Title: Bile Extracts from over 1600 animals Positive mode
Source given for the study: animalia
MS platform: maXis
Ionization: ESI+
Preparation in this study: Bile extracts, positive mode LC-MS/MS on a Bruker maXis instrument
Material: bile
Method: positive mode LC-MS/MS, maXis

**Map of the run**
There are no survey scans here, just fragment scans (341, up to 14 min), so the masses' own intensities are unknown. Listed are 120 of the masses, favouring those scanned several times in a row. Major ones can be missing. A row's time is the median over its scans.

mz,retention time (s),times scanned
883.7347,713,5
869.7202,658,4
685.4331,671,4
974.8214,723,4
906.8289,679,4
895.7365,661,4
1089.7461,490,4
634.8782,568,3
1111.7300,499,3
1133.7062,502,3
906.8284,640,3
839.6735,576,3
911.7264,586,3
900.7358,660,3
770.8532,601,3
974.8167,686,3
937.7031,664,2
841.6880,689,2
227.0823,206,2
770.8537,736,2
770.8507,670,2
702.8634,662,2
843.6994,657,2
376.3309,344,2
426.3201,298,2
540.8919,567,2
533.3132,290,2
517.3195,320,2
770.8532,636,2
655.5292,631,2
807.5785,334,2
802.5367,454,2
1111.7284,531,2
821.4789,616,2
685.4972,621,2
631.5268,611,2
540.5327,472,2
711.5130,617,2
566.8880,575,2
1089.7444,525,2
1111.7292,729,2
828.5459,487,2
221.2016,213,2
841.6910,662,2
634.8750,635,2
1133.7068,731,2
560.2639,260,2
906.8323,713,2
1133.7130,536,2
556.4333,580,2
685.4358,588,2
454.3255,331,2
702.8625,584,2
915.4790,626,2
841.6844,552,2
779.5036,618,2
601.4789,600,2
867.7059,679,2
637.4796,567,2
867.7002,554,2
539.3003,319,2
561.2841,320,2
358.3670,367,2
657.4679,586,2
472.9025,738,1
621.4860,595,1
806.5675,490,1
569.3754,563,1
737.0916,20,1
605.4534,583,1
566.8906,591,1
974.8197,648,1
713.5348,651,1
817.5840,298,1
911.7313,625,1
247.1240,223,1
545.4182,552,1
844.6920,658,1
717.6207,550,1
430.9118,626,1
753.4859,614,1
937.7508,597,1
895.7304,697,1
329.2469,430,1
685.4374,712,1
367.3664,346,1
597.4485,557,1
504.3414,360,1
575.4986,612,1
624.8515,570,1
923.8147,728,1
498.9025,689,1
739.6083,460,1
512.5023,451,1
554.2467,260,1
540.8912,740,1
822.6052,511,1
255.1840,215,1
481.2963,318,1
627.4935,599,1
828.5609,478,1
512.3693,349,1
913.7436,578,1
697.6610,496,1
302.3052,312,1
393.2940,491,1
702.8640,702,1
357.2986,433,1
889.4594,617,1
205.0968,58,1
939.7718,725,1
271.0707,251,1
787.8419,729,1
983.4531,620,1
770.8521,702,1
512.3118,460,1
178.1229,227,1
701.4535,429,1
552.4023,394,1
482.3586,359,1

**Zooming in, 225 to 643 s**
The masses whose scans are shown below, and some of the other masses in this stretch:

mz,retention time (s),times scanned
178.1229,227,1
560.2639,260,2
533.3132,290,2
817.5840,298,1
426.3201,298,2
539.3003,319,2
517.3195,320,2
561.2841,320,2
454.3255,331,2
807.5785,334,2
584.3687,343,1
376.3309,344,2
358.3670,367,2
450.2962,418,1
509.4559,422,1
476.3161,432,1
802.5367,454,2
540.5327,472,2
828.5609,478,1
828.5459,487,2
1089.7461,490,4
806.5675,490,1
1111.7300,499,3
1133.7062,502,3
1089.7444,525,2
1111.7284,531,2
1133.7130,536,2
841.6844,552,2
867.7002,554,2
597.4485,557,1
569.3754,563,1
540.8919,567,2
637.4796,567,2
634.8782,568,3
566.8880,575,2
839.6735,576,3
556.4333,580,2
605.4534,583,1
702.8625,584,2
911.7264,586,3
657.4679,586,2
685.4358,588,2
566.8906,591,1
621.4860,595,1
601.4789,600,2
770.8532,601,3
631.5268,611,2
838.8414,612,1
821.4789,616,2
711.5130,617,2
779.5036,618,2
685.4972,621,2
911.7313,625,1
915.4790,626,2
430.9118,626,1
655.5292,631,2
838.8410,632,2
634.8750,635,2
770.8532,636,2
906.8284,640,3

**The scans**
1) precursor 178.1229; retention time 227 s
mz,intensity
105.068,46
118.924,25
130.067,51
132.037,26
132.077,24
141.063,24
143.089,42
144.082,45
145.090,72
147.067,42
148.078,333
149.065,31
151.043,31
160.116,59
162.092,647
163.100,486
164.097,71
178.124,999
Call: Fragment formulas: 162.092 C10H12NO+, 148.078 C9H10NO+, 144.082 C10H10N+, 130.067 C9H8N+. Ion C11H16NO+, likely [M+H]+ of C11H15NO; structure open.

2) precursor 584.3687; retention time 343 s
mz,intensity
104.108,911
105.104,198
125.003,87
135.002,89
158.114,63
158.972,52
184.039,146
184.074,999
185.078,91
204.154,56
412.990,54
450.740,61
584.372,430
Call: Fragment formulas: 184.074 C5H15NO4P+, 104.108 C5H14NO+. Fragments are those of a lysophosphatidylcholine. Mass fits LPC 23:5, C31H54NO7P, as [M+H]+.

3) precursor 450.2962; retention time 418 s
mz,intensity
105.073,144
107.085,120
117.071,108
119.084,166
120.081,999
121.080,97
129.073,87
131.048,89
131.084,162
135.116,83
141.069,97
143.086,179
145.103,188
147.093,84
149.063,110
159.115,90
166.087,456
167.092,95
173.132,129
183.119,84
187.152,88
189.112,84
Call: Characteristic ions: 120.081 phenylalanine immonium. [M+H]+ of C29H39NO3. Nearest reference: FA 20:5 amide of phenylalanine; the fit is partial. Compound class: N-acyl amide.

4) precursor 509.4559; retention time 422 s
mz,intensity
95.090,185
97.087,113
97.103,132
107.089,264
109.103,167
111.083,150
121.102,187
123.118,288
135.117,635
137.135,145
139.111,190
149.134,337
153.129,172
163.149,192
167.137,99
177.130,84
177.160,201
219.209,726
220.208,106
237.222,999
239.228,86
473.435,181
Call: Assigned product ions: 237.222 C16H29O+, 163.149 C12H19+, 149.134 C11H17+, 139.111 C9H15O+, 135.117 C10H15+, 123.118 C9H15+. Ion formula C32H61O4+; adduct and structure open.

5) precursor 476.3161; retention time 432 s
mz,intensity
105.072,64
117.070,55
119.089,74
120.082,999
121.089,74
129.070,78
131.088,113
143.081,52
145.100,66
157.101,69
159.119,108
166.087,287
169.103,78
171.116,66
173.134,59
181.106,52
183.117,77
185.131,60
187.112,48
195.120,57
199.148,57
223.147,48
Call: Peaks explained: 183.117 C14H15+, 169.103 C13H13+, 166.087 C9H12NO2+, 131.088 C10H11+, 129.070 C10H9+, 120.082 C8H10N+. Tentative: FA 22:6 amide of phenylalanine (C31H41NO3, [M+H]+). The chain is known only by its carbons and double bonds. (N-acyl amide)

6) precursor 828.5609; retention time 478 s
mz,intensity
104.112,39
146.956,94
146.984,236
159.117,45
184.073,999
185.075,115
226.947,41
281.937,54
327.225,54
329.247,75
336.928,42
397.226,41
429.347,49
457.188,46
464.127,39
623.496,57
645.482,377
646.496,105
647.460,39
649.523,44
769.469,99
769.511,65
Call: Best ion formula, uncertain: C47H84KNO6P+. Another ion of the same compound would help confirm this.

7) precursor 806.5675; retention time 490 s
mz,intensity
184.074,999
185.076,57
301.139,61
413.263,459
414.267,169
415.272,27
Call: Fragments are those of a phosphatidylcholine. Mass fits PC 38:6, C46H80NO8P, as [M+H]+.

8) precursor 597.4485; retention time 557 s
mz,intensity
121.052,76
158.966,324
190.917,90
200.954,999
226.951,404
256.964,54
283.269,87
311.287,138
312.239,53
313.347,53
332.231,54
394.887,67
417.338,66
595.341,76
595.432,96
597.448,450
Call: Best ion formula, uncertain: C36H62NaO5+. Another ion of the same compound would help confirm this. Much of the strong signal is not assigned to this ion.

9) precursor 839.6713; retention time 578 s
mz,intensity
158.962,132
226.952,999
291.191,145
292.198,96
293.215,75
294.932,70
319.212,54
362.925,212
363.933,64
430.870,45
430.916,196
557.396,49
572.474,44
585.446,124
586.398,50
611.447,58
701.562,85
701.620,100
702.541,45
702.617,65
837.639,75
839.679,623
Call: Best ion formula, uncertain: C47H95N2NaO6P+. What was isolated is the M+2 isotope of that ion.

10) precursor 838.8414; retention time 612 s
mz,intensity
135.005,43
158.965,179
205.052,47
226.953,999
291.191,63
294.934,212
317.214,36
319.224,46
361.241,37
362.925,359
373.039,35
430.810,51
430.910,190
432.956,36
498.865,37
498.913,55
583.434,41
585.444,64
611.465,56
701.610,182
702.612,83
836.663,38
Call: Reads as salt cluster ion.

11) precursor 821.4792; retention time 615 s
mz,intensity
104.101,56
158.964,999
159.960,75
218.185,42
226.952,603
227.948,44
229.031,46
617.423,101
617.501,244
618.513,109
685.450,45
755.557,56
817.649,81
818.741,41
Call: Best ion formula, uncertain: C36H78NaO14P2+. What was isolated is the M+2 isotope of that ion.

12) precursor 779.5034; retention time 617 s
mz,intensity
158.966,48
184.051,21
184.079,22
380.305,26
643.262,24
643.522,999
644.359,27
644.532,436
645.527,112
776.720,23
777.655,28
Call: Best ion formula, uncertain: C42H77KO8P+. Another ion of the same compound would help confirm this.

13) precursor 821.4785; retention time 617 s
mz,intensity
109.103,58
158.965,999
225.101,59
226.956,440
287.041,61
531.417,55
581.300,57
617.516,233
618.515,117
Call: Best ion formula, uncertain: C36H78NaO14P2+. What was isolated is the M+2 isotope of that ion.

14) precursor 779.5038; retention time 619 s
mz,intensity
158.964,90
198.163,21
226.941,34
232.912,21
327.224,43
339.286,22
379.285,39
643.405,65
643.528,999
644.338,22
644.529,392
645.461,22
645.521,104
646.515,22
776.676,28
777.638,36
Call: Best ion formula, uncertain: C42H77KO8P+. Another ion of the same compound would help confirm this.

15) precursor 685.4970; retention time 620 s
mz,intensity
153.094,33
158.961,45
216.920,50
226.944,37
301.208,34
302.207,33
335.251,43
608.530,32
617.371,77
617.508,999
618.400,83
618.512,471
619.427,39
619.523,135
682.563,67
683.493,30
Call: Reads as inorganic or metal-containing ion. A better scan would help confirm this.

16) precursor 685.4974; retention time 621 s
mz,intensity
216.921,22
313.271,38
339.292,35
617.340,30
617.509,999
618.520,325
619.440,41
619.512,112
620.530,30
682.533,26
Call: Reads as siloxane background ion. A better scan would help confirm this.

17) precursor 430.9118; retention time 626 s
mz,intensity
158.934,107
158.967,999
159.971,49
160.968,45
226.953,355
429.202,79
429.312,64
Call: Reads as salt cluster ion.

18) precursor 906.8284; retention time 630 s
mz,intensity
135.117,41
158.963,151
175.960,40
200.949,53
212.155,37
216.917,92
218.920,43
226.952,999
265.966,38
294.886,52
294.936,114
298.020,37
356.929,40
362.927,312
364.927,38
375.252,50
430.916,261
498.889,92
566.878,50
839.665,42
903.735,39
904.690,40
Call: Reads as salt cluster ion. A better scan would help confirm this.

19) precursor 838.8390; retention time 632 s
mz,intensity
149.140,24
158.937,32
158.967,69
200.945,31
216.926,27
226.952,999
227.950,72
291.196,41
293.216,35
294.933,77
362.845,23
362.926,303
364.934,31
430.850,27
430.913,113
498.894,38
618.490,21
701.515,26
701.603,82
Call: Reads as salt cluster ion.

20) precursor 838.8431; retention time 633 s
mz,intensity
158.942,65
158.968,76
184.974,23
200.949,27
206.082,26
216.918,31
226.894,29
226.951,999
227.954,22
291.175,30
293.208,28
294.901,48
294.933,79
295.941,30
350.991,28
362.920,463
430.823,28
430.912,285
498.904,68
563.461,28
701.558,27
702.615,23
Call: Reads as salt cluster ion. A better scan would help confirm this.

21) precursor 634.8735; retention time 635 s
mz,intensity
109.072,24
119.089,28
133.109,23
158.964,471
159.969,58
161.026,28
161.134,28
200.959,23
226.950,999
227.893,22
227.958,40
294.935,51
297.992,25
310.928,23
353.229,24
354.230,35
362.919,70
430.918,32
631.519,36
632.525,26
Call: Reads as salt cluster ion.

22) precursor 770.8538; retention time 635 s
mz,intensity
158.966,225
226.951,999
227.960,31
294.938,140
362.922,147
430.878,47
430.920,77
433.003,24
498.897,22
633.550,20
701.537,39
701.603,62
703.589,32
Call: Reads as salt cluster ion.

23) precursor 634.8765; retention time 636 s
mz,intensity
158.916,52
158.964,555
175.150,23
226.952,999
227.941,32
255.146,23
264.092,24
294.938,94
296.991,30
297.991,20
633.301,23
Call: Reads as salt cluster ion.

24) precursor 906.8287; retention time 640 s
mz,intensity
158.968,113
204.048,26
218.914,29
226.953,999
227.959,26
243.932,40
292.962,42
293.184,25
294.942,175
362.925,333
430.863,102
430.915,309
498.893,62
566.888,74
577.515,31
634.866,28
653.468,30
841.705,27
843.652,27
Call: Reads as salt cluster ion. A better scan would help confirm this.

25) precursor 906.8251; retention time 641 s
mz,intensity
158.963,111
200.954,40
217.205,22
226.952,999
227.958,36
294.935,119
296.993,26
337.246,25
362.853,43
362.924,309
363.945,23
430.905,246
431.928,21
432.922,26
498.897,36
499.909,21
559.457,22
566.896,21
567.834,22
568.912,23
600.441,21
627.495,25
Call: Reads as salt cluster ion. A better scan would help confirm this.

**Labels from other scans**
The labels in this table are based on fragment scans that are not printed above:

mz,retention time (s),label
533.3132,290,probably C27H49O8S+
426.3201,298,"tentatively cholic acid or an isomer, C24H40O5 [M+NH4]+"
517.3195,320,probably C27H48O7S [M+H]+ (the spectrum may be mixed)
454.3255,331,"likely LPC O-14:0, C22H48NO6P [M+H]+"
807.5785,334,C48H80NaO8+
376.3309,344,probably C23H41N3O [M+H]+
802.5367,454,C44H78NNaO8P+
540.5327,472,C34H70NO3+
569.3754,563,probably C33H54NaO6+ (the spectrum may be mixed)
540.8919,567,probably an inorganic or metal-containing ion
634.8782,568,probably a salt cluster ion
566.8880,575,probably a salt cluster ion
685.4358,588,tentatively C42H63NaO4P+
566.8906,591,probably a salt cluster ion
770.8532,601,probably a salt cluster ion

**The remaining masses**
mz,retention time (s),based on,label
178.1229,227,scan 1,probably C11H15NO [M+H]+
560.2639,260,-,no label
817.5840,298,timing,probably [2M+H]+ of the molecule that gives 426.3201 (tentatively cholic acid or an isomer)
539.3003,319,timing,probably [M+Na]+ of the molecule that gives 517.3195 (C27H48O7S)
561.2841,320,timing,probably [M+2Na-H]+ of the molecule that gives 517.3195 (C27H48O7S)
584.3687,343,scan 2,"LPC 23:5, C31H54NO7P [M+H]+"
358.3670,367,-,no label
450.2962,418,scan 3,"tentatively FA 20:5 amide of phenylalanine or an isomer, C29H39NO3 [M+H]+"
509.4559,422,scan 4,C32H61O4+
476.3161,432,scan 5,"tentatively FA 22:6 amide of phenylalanine or an isomer, C31H41NO3 [M+H]+"
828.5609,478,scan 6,tentatively C47H84KNO6P+
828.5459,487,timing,probably [M+Na]+ of the molecule that gives 806.5675 (PC 38:6)
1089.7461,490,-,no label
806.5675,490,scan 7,"PC 38:6, C46H80NO8P [M+H]+"
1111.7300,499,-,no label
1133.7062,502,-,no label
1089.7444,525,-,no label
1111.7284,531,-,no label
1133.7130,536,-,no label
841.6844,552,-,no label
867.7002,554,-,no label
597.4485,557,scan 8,tentatively C36H62NaO5+ (the spectrum may be mixed)
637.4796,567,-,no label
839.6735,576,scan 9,perhaps an isotope peak of C47H95N2NaO6P+
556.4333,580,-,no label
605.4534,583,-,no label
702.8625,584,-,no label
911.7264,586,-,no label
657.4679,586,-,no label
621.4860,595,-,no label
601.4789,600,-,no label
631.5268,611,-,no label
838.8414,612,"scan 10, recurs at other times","probably a salt cluster ion (perhaps background, or a peak's tail)"
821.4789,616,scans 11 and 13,perhaps an isotope peak of C36H78NaO14P2+
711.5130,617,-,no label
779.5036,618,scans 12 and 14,tentatively C42H77KO8P+
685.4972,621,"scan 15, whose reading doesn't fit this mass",no label
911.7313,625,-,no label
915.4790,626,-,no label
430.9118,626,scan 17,probably a salt cluster ion
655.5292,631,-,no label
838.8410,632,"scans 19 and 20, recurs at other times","probably a salt cluster ion (perhaps background, or a peak's tail)"
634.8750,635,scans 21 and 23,probably a salt cluster ion
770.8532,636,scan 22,probably a salt cluster ion
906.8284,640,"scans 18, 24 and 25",probably a salt cluster ion

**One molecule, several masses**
- At 298 s, 2 masses probably come from one molecule, tentatively cholic acid or an isomer (C24H40O5): 426.3201 [M+NH4]+ and 817.5840 [2M+H]+.
- At 320 s, 3 masses probably come from one molecule, C27H48O7S: 517.3195 [M+H]+, 539.3003 [M+Na]+ and 561.2841 [M+2Na-H]+.
- At 490 s, 2 masses probably come from one molecule, PC 38:6 (C46H80NO8P): 806.5675 [M+H]+ and 828.5459 [M+Na]+.